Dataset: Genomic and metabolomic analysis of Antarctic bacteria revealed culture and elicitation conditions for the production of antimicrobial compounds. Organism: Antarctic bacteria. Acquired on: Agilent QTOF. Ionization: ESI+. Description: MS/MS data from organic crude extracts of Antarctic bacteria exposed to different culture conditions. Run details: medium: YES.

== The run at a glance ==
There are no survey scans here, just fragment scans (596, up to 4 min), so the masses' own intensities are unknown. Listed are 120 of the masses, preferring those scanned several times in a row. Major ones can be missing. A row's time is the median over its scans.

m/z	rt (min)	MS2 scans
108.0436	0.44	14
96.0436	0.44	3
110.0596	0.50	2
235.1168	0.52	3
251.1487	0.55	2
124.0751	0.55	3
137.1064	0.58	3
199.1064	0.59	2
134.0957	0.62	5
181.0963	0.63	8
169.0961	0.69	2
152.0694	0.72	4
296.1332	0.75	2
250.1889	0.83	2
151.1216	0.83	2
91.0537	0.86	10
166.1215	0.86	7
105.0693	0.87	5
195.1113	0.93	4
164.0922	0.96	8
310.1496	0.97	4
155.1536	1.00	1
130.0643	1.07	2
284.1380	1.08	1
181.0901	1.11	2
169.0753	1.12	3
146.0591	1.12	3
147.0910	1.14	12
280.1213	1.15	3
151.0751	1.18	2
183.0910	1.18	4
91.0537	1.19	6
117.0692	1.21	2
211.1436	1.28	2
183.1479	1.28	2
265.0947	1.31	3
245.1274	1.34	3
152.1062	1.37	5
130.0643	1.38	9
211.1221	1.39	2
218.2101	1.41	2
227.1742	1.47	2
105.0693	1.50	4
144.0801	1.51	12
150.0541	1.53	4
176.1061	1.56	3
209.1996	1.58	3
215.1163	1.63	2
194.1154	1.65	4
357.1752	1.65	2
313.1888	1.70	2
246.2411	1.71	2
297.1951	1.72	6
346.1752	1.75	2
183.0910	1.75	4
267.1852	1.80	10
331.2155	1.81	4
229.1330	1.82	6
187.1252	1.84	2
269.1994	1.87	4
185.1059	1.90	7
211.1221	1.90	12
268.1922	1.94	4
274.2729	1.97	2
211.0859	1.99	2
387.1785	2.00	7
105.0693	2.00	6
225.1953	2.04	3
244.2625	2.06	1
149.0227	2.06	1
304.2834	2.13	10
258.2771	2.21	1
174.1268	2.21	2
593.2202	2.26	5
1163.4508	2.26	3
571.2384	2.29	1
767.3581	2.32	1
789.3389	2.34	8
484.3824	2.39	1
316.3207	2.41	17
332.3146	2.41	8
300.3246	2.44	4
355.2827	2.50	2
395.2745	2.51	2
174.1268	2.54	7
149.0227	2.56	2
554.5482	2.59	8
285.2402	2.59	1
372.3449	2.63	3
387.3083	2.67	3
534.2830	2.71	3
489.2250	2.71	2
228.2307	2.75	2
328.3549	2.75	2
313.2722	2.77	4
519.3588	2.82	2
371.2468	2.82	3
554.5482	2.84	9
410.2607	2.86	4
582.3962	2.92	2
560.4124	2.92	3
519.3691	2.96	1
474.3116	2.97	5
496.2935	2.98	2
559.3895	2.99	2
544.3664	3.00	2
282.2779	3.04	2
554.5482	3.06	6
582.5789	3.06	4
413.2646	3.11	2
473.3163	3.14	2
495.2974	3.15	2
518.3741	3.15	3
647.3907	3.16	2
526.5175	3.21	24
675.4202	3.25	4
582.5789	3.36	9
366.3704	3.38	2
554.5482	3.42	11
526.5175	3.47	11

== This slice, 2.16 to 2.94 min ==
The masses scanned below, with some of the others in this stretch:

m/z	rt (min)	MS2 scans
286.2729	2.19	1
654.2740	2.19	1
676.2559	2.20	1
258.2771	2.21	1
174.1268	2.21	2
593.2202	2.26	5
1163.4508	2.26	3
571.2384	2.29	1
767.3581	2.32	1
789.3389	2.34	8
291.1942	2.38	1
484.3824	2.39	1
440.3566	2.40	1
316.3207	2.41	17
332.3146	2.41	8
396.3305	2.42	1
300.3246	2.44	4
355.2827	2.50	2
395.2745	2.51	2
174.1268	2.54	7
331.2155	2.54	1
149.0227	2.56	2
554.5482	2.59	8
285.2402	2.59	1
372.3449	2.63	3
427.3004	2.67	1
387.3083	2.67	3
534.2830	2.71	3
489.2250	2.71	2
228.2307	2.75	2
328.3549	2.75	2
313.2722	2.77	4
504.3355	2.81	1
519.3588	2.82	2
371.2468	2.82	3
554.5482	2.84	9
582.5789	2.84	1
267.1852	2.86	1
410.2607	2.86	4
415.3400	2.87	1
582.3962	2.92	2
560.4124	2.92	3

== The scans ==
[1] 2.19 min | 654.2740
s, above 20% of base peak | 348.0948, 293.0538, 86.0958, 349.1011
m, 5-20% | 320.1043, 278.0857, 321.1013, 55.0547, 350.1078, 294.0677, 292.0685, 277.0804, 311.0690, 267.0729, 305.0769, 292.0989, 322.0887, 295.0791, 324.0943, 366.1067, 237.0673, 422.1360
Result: Low-mass fragments fit 86.0958 C5H12N+, 55.0547 C4H7+. Often a marker: 86.0958 (leucine or isoleucine immonium); isomers are possible.

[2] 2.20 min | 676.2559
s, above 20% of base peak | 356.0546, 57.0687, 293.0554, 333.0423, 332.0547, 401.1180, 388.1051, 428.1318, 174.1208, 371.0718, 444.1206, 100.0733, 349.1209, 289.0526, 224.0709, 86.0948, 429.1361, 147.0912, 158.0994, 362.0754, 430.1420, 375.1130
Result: Low-mass fragments fit 86.0948 C5H12N+, 57.0687 C4H9+. Often a marker: 86.0948 (leucine or isoleucine immonium); isomers are possible.

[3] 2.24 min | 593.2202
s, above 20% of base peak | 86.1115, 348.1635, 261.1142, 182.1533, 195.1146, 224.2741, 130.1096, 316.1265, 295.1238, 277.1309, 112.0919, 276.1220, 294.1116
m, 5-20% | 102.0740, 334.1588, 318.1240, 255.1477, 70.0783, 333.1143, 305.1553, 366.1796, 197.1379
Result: Unassigned.

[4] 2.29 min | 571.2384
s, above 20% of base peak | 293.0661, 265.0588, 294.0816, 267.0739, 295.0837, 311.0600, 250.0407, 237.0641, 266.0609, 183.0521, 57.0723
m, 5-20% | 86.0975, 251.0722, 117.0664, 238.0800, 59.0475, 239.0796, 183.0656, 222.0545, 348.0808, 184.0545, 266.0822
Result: Low-mass fragments fit 86.0975 C5H12N+, 59.0475 C3H7O+. Often a marker: 86.0975 (leucine or isoleucine immonium); isomers are possible.

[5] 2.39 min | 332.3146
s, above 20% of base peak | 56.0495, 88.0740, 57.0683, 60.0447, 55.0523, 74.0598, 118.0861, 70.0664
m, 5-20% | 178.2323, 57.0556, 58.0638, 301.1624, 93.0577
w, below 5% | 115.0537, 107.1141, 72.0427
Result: The ion is C19H42NO3+. (p = 0.96).
Possible structures for C19H41NO3 [M+H]+ (probability): CCCCCCCCCCCCCCC[N+]([O-])(CCO)CCO (in silico): 0.13; 2-[3-dodecoxypropyl(2-hydroxyethyl)amino]ethanol, CCCCCCCCCCCCOCCCN(CCO)CCO: 0.04; CCCCCCCCCCCCCCOCN(CCO)CCO (in silico): 0.03; none of these: 0.80
Peak formulas, by exact mass: 56.0495 C3H6N+; 57.0683 C4H9+; 58.0638 C3H8N+; 60.0447 C2H6NO+; 70.0664 C4H8N+; 74.0598 C3H8NO+; 88.0740 C4H10NO+; 118.0861 C5H12NO2+

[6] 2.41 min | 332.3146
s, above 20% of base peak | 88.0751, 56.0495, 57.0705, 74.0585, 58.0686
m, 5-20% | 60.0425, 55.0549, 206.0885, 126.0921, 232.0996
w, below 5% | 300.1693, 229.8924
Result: The ion is C19H42NO3+. (p = 0.96).
Possible structures for C19H41NO3 [M+H]+ (probability): CCCCCCCCCCCCCCC[N+]([O-])(CCO)CCO (in silico): 0.13; 2-[3-dodecoxypropyl(2-hydroxyethyl)amino]ethanol, CCCCCCCCCCCCOCCCN(CCO)CCO: 0.04; CCCCCCCCCCCCCCOCN(CCO)CCO (in silico): 0.03; none of these: 0.80
Peak formulas, by exact mass: 55.0549 C4H7+; 56.0495 C3H6N+; 57.0705 C4H9+; 74.0585 C3H8NO+; 88.0751 C4H10NO+; 126.0921 C7H12NO+

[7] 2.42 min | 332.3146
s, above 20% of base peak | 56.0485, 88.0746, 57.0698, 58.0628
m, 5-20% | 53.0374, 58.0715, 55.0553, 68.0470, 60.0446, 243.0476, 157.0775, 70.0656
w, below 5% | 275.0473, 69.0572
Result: The ion is C19H42NO3+. (p = 0.96).
Possible structures for C19H41NO3 [M+H]+ (probability): CCCCCCCCCCCCCCC[N+]([O-])(CCO)CCO (in silico): 0.13; 2-[3-dodecoxypropyl(2-hydroxyethyl)amino]ethanol, CCCCCCCCCCCCOCCCN(CCO)CCO: 0.04; CCCCCCCCCCCCCCOCN(CCO)CCO (in silico): 0.03; none of these: 0.80
Peak formulas, by exact mass: 53.0374 C4H5+; 55.0553 C4H7+; 56.0485 C3H6N+; 57.0698 C4H9+; 60.0446 C2H6NO+; 70.0656 C4H8N+; 88.0746 C4H10NO+

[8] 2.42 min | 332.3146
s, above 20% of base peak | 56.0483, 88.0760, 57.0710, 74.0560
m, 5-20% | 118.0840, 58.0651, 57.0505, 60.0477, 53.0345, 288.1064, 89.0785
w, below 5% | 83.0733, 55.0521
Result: The ion is C19H42NO3+. (p = 0.96).
Possible structures for C19H41NO3 [M+H]+ (probability): CCCCCCCCCCCCCCC[N+]([O-])(CCO)CCO (in silico): 0.13; 2-[3-dodecoxypropyl(2-hydroxyethyl)amino]ethanol, CCCCCCCCCCCCOCCCN(CCO)CCO: 0.04; CCCCCCCCCCCCCCOCN(CCO)CCO (in silico): 0.03; none of these: 0.80
Peak formulas, by exact mass: 56.0483 C3H6N+; 57.0710 C4H9+; 58.0651 C3H8N+; 88.0760 C4H10NO+

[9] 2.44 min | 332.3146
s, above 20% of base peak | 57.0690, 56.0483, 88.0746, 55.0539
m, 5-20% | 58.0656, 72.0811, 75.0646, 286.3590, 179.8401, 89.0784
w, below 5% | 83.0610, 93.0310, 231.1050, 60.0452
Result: The ion is C19H42NO3+. (p = 0.96).
Possible structures for C19H41NO3 [M+H]+ (probability): CCCCCCCCCCCCCCC[N+]([O-])(CCO)CCO (in silico): 0.13; 2-[3-dodecoxypropyl(2-hydroxyethyl)amino]ethanol, CCCCCCCCCCCCOCCCN(CCO)CCO: 0.04; CCCCCCCCCCCCCCOCN(CCO)CCO (in silico): 0.03; none of these: 0.80
Peak formulas, by exact mass: 55.0539 C4H7+; 56.0483 C3H6N+; 57.0690 C4H9+; 58.0656 C3H8N+; 72.0811 C4H10N+; 88.0746 C4H10NO+

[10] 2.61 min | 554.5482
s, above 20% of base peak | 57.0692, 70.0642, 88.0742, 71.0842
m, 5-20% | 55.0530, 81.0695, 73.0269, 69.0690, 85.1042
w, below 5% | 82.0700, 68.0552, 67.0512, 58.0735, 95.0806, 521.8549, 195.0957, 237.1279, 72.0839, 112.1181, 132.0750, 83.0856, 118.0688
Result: Ion formula probably C35H72NO3+. (p = 0.88).
Peak formulas, by exact mass: 55.0530 C4H7+; 57.0692 C4H9+; 69.0690 C5H9+; 71.0842 C5H11+; 73.0269 C3H5O2+; 81.0695 C6H9+

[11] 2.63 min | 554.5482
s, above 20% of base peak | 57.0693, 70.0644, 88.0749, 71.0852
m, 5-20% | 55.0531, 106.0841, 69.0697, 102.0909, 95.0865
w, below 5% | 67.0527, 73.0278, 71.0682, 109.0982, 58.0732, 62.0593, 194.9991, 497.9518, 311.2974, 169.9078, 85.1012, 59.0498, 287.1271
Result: Ion formula probably C35H72NO3+. (p = 0.88).
Peak formulas, by exact mass: 55.0531 C4H7+; 57.0693 C4H9+; 67.0527 C5H7+; 69.0697 C5H9+; 71.0852 C5H11+; 73.0278 C3H5O2+; 95.0865 C7H11+

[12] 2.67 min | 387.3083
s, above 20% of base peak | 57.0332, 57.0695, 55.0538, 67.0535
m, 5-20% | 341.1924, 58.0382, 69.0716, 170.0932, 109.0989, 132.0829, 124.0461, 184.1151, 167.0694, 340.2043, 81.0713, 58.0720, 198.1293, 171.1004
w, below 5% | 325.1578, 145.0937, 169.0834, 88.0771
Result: Ion C22H43O5+, likely [M+H]+ of C22H42O5; structure open. This scan alone may not settle the call. (p = 0.89).
Peak formulas, by exact mass: 55.0538 C4H7+; 57.0332 C3H5O+; 57.0695 C4H9+; 67.0535 C5H7+; 81.0713 C6H9+; 167.0694 C9H11O3+; 171.1004 C9H15O3+

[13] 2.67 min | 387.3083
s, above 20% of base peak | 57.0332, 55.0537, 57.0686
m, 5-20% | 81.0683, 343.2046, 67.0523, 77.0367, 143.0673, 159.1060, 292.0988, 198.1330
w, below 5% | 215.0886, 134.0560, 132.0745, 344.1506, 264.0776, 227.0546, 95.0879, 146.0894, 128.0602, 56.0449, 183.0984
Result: Ion C22H43O5+, likely [M+H]+ of C22H42O5; structure open. This scan alone may not settle the call. (p = 0.89).
Peak formulas, by exact mass: 55.0537 C4H7+; 57.0332 C3H5O+; 57.0686 C4H9+; 77.0367 C6H5+; 81.0683 C6H9+

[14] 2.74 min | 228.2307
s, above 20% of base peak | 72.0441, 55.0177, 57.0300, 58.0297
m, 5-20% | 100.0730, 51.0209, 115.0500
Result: Ion C14H30NO+, likely [M+H]+ of C14H29NO; structure open. This scan alone may not settle the call. (p = 0.82).
Possible structures for C14H29NO [M+H]+ (probability): Tetradecanamide, CCCCCCCCCCCCCC(N)=O: 0.16; NN-Dimethyllauramide, CCCCCCCCCCCC(=O)N(C)C: 0.03; none of these: 0.81
Peak formulas, by exact mass: 55.0177 C3H3O+; 58.0297 C2H4NO+ loss of C12H26; 72.0441 C3H6NO+ loss of C11H24

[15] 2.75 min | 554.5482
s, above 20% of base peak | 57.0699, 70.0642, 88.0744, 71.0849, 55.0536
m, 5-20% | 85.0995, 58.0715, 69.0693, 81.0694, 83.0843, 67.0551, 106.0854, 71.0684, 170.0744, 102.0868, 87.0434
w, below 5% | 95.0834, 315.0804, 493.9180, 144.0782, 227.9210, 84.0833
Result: Ion formula probably C35H72NO3+. (p = 0.88).
Peak formulas, by exact mass: 55.0536 C4H7+; 57.0699 C4H9+; 67.0551 C5H7+; 69.0693 C5H9+; 71.0849 C5H11+; 81.0694 C6H9+; 83.0843 C6H11+; 85.0995 C6H13+; 87.0434 C4H7O2+

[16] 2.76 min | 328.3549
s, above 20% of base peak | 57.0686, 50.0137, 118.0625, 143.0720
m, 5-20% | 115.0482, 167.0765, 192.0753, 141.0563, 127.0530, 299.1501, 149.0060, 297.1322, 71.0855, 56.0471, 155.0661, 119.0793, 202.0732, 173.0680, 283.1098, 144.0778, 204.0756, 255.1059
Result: Low-mass fragments fit 115.0482 C4H7N2O2+, 71.0855 C5H11+, 57.0686 C4H9+. Candidate ion formulas, none certain: C21H46NO+, score 0.25.

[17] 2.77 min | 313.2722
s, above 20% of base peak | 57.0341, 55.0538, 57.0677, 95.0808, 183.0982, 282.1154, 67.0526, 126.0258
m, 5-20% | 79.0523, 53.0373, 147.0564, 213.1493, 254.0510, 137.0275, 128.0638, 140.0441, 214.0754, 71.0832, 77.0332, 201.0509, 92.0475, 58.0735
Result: The ion is C19H37O3+. This scan alone may not settle the call. Much of the strong signal is not assigned to this ion.

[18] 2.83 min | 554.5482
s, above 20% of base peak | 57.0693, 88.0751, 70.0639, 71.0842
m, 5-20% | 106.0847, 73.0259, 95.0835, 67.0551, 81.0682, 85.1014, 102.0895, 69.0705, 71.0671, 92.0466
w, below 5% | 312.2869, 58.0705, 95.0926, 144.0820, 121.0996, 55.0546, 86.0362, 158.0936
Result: Ion formula probably C35H72NO3+. (p = 0.88).
Peak formulas, by exact mass: 57.0693 C4H9+; 67.0551 C5H7+; 69.0705 C5H9+; 71.0842 C5H11+; 81.0682 C6H9+; 85.1014 C6H13+; 312.2869 C19H38NO2+

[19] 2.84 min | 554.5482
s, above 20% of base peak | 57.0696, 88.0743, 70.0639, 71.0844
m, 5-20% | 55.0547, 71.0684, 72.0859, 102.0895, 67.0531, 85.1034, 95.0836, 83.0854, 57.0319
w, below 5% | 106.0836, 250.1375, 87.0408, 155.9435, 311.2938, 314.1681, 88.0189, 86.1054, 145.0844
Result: Ion formula probably C35H72NO3+. (p = 0.88).
Peak formulas, by exact mass: 55.0547 C4H7+; 57.0319 C3H5O+; 57.0696 C4H9+; 67.0531 C5H7+; 71.0844 C5H11+; 83.0854 C6H11+; 95.0836 C7H11+; 311.2938 C20H39O2+

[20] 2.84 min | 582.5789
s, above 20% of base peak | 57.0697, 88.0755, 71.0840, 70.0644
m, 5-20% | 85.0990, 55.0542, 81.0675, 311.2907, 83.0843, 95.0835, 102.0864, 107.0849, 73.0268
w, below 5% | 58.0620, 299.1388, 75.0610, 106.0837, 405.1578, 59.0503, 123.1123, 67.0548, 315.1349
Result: Candidate ion formulas, none certain: C37H76NO3+, score 0.76. The first would be C37H75NO3 as [M+H]+. Assuming C37H76NO3+: assigned ions: 311.2907 C20H39O2+, 107.0849 C8H11+, 88.0755 C4H10NO+, 83.0843 C6H11+, 73.0268 C3H5O2+, 71.0840 C5H11+, 70.0644 C4H8N+, 59.0503 C3H7O+, 57.0697 C4H9+, 55.0542 C4H7+.

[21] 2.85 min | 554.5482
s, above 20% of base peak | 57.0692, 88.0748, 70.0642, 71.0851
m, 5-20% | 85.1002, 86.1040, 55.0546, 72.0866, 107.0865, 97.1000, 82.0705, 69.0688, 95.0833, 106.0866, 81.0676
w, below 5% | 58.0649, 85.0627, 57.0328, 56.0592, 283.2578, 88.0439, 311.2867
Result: Ion formula probably C35H72NO3+. (p = 0.88).
Peak formulas, by exact mass: 55.0546 C4H7+; 57.0328 C3H5O+; 57.0692 C4H9+; 69.0688 C5H9+; 71.0851 C5H11+; 85.1002 C6H13+; 97.1000 C7H13+; 107.0865 C8H11+

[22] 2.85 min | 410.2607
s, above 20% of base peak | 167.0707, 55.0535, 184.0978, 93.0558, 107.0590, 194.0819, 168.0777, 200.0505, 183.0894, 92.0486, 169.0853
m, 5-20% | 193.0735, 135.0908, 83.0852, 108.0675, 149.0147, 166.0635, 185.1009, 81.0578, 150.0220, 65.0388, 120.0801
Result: Ion formula probably C25H36N3S+. (p = 0.78).
Peak formulas, by exact mass: 55.0535 C4H7+; 65.0388 C5H5+; 83.0852 C6H11+; 92.0486 C6H6N+; 107.0590 C6H7N2+; 120.0801 C8H10N+; 135.0908 C8H11N2+; 149.0147 C7H5N2S+; 166.0635 C12H8N+; 183.0894 C12H11N2+; 193.0735 C13H9N2+

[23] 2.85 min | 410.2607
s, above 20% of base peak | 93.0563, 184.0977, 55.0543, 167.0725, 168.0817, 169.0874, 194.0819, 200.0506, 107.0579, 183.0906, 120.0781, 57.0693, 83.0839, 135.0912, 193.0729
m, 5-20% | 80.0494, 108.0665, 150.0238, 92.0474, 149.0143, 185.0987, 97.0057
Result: Ion formula probably C25H36N3S+. (p = 0.78).
Peak formulas, by exact mass: 55.0543 C4H7+; 57.0693 C4H9+; 80.0494 C5H6N+; 83.0839 C6H11+; 135.0912 C8H11N2+; 168.0817 C12H10N+; 183.0906 C12H11N2+

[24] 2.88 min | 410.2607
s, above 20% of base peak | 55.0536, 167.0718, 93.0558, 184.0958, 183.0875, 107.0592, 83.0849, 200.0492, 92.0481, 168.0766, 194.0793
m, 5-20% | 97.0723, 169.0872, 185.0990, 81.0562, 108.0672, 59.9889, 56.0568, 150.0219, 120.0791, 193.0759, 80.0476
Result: Ion formula probably C25H36N3S+. (p = 0.78).
Peak formulas, by exact mass: 55.0536 C4H7+; 59.9889 CH2NS+; 80.0476 C5H6N+; 83.0849 C6H11+; 92.0481 C6H6N+; 107.0592 C6H7N2+; 120.0791 C8H10N+; 193.0759 C13H9N2+

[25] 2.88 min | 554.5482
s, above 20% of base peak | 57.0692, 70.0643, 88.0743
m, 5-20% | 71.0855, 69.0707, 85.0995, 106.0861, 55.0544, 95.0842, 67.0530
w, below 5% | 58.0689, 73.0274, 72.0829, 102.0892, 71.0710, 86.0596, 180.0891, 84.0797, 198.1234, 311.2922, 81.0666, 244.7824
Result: Ion formula probably C35H72NO3+. (p = 0.88).
Peak formulas, by exact mass: 55.0544 C4H7+; 57.0692 C4H9+; 67.0530 C5H7+; 69.0707 C5H9+; 71.0855 C5H11+; 73.0274 C3H5O2+; 85.0995 C6H13+; 95.0842 C7H11+

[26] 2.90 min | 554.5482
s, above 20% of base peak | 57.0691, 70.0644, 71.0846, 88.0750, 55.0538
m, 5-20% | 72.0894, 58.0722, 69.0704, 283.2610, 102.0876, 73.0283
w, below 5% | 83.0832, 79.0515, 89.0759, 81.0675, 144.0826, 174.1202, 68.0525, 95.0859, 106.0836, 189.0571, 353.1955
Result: Ion formula probably C35H72NO3+. (p = 0.88).
Peak formulas, by exact mass: 55.0538 C4H7+; 57.0691 C4H9+; 69.0704 C5H9+; 71.0846 C5H11+; 73.0283 C3H5O2+; 283.2610 C18H35O2+

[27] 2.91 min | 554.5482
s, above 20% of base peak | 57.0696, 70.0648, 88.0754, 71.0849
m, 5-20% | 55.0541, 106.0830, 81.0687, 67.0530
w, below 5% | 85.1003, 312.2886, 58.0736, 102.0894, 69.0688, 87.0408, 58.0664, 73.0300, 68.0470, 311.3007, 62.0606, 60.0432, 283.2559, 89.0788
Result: Ion formula probably C35H72NO3+. (p = 0.88).
Peak formulas, by exact mass: 55.0541 C4H7+; 57.0696 C4H9+; 67.0530 C5H7+; 71.0849 C5H11+; 81.0687 C6H9+; 85.1003 C6H13+

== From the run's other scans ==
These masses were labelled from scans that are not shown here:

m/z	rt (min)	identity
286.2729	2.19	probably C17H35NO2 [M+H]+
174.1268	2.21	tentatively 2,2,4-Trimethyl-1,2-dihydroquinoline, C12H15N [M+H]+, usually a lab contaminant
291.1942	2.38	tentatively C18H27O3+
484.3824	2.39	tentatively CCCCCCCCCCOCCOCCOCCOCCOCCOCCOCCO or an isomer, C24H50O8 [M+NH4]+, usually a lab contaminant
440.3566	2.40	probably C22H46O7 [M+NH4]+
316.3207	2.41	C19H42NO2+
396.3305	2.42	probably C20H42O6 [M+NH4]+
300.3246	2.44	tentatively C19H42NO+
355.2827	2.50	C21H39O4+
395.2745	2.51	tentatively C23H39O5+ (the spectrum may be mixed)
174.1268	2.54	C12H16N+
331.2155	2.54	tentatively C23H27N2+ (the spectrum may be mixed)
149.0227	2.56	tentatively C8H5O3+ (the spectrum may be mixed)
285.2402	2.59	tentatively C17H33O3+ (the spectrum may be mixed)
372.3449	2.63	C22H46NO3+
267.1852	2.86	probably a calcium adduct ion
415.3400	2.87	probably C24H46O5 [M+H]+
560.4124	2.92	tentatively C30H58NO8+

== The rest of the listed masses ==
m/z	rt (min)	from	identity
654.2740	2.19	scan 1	unknown
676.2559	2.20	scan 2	unknown
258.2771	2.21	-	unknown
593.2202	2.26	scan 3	unknown
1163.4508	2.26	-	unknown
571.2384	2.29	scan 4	unknown
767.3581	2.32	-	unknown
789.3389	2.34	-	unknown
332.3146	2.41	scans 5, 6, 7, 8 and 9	C19H42NO3+
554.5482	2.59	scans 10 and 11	tentatively C35H72NO3+
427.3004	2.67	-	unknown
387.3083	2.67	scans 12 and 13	probably C22H42O5 [M+H]+
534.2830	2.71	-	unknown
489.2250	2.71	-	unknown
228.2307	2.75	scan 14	probably C14H29NO [M+H]+
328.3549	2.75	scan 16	unknown
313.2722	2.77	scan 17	probably C19H37O3+ (the spectrum may be mixed)
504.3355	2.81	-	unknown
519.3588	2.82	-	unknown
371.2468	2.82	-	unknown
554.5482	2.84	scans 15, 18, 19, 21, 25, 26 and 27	tentatively C35H72NO3+
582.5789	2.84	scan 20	unknown
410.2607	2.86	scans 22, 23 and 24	tentatively C25H36N3S+
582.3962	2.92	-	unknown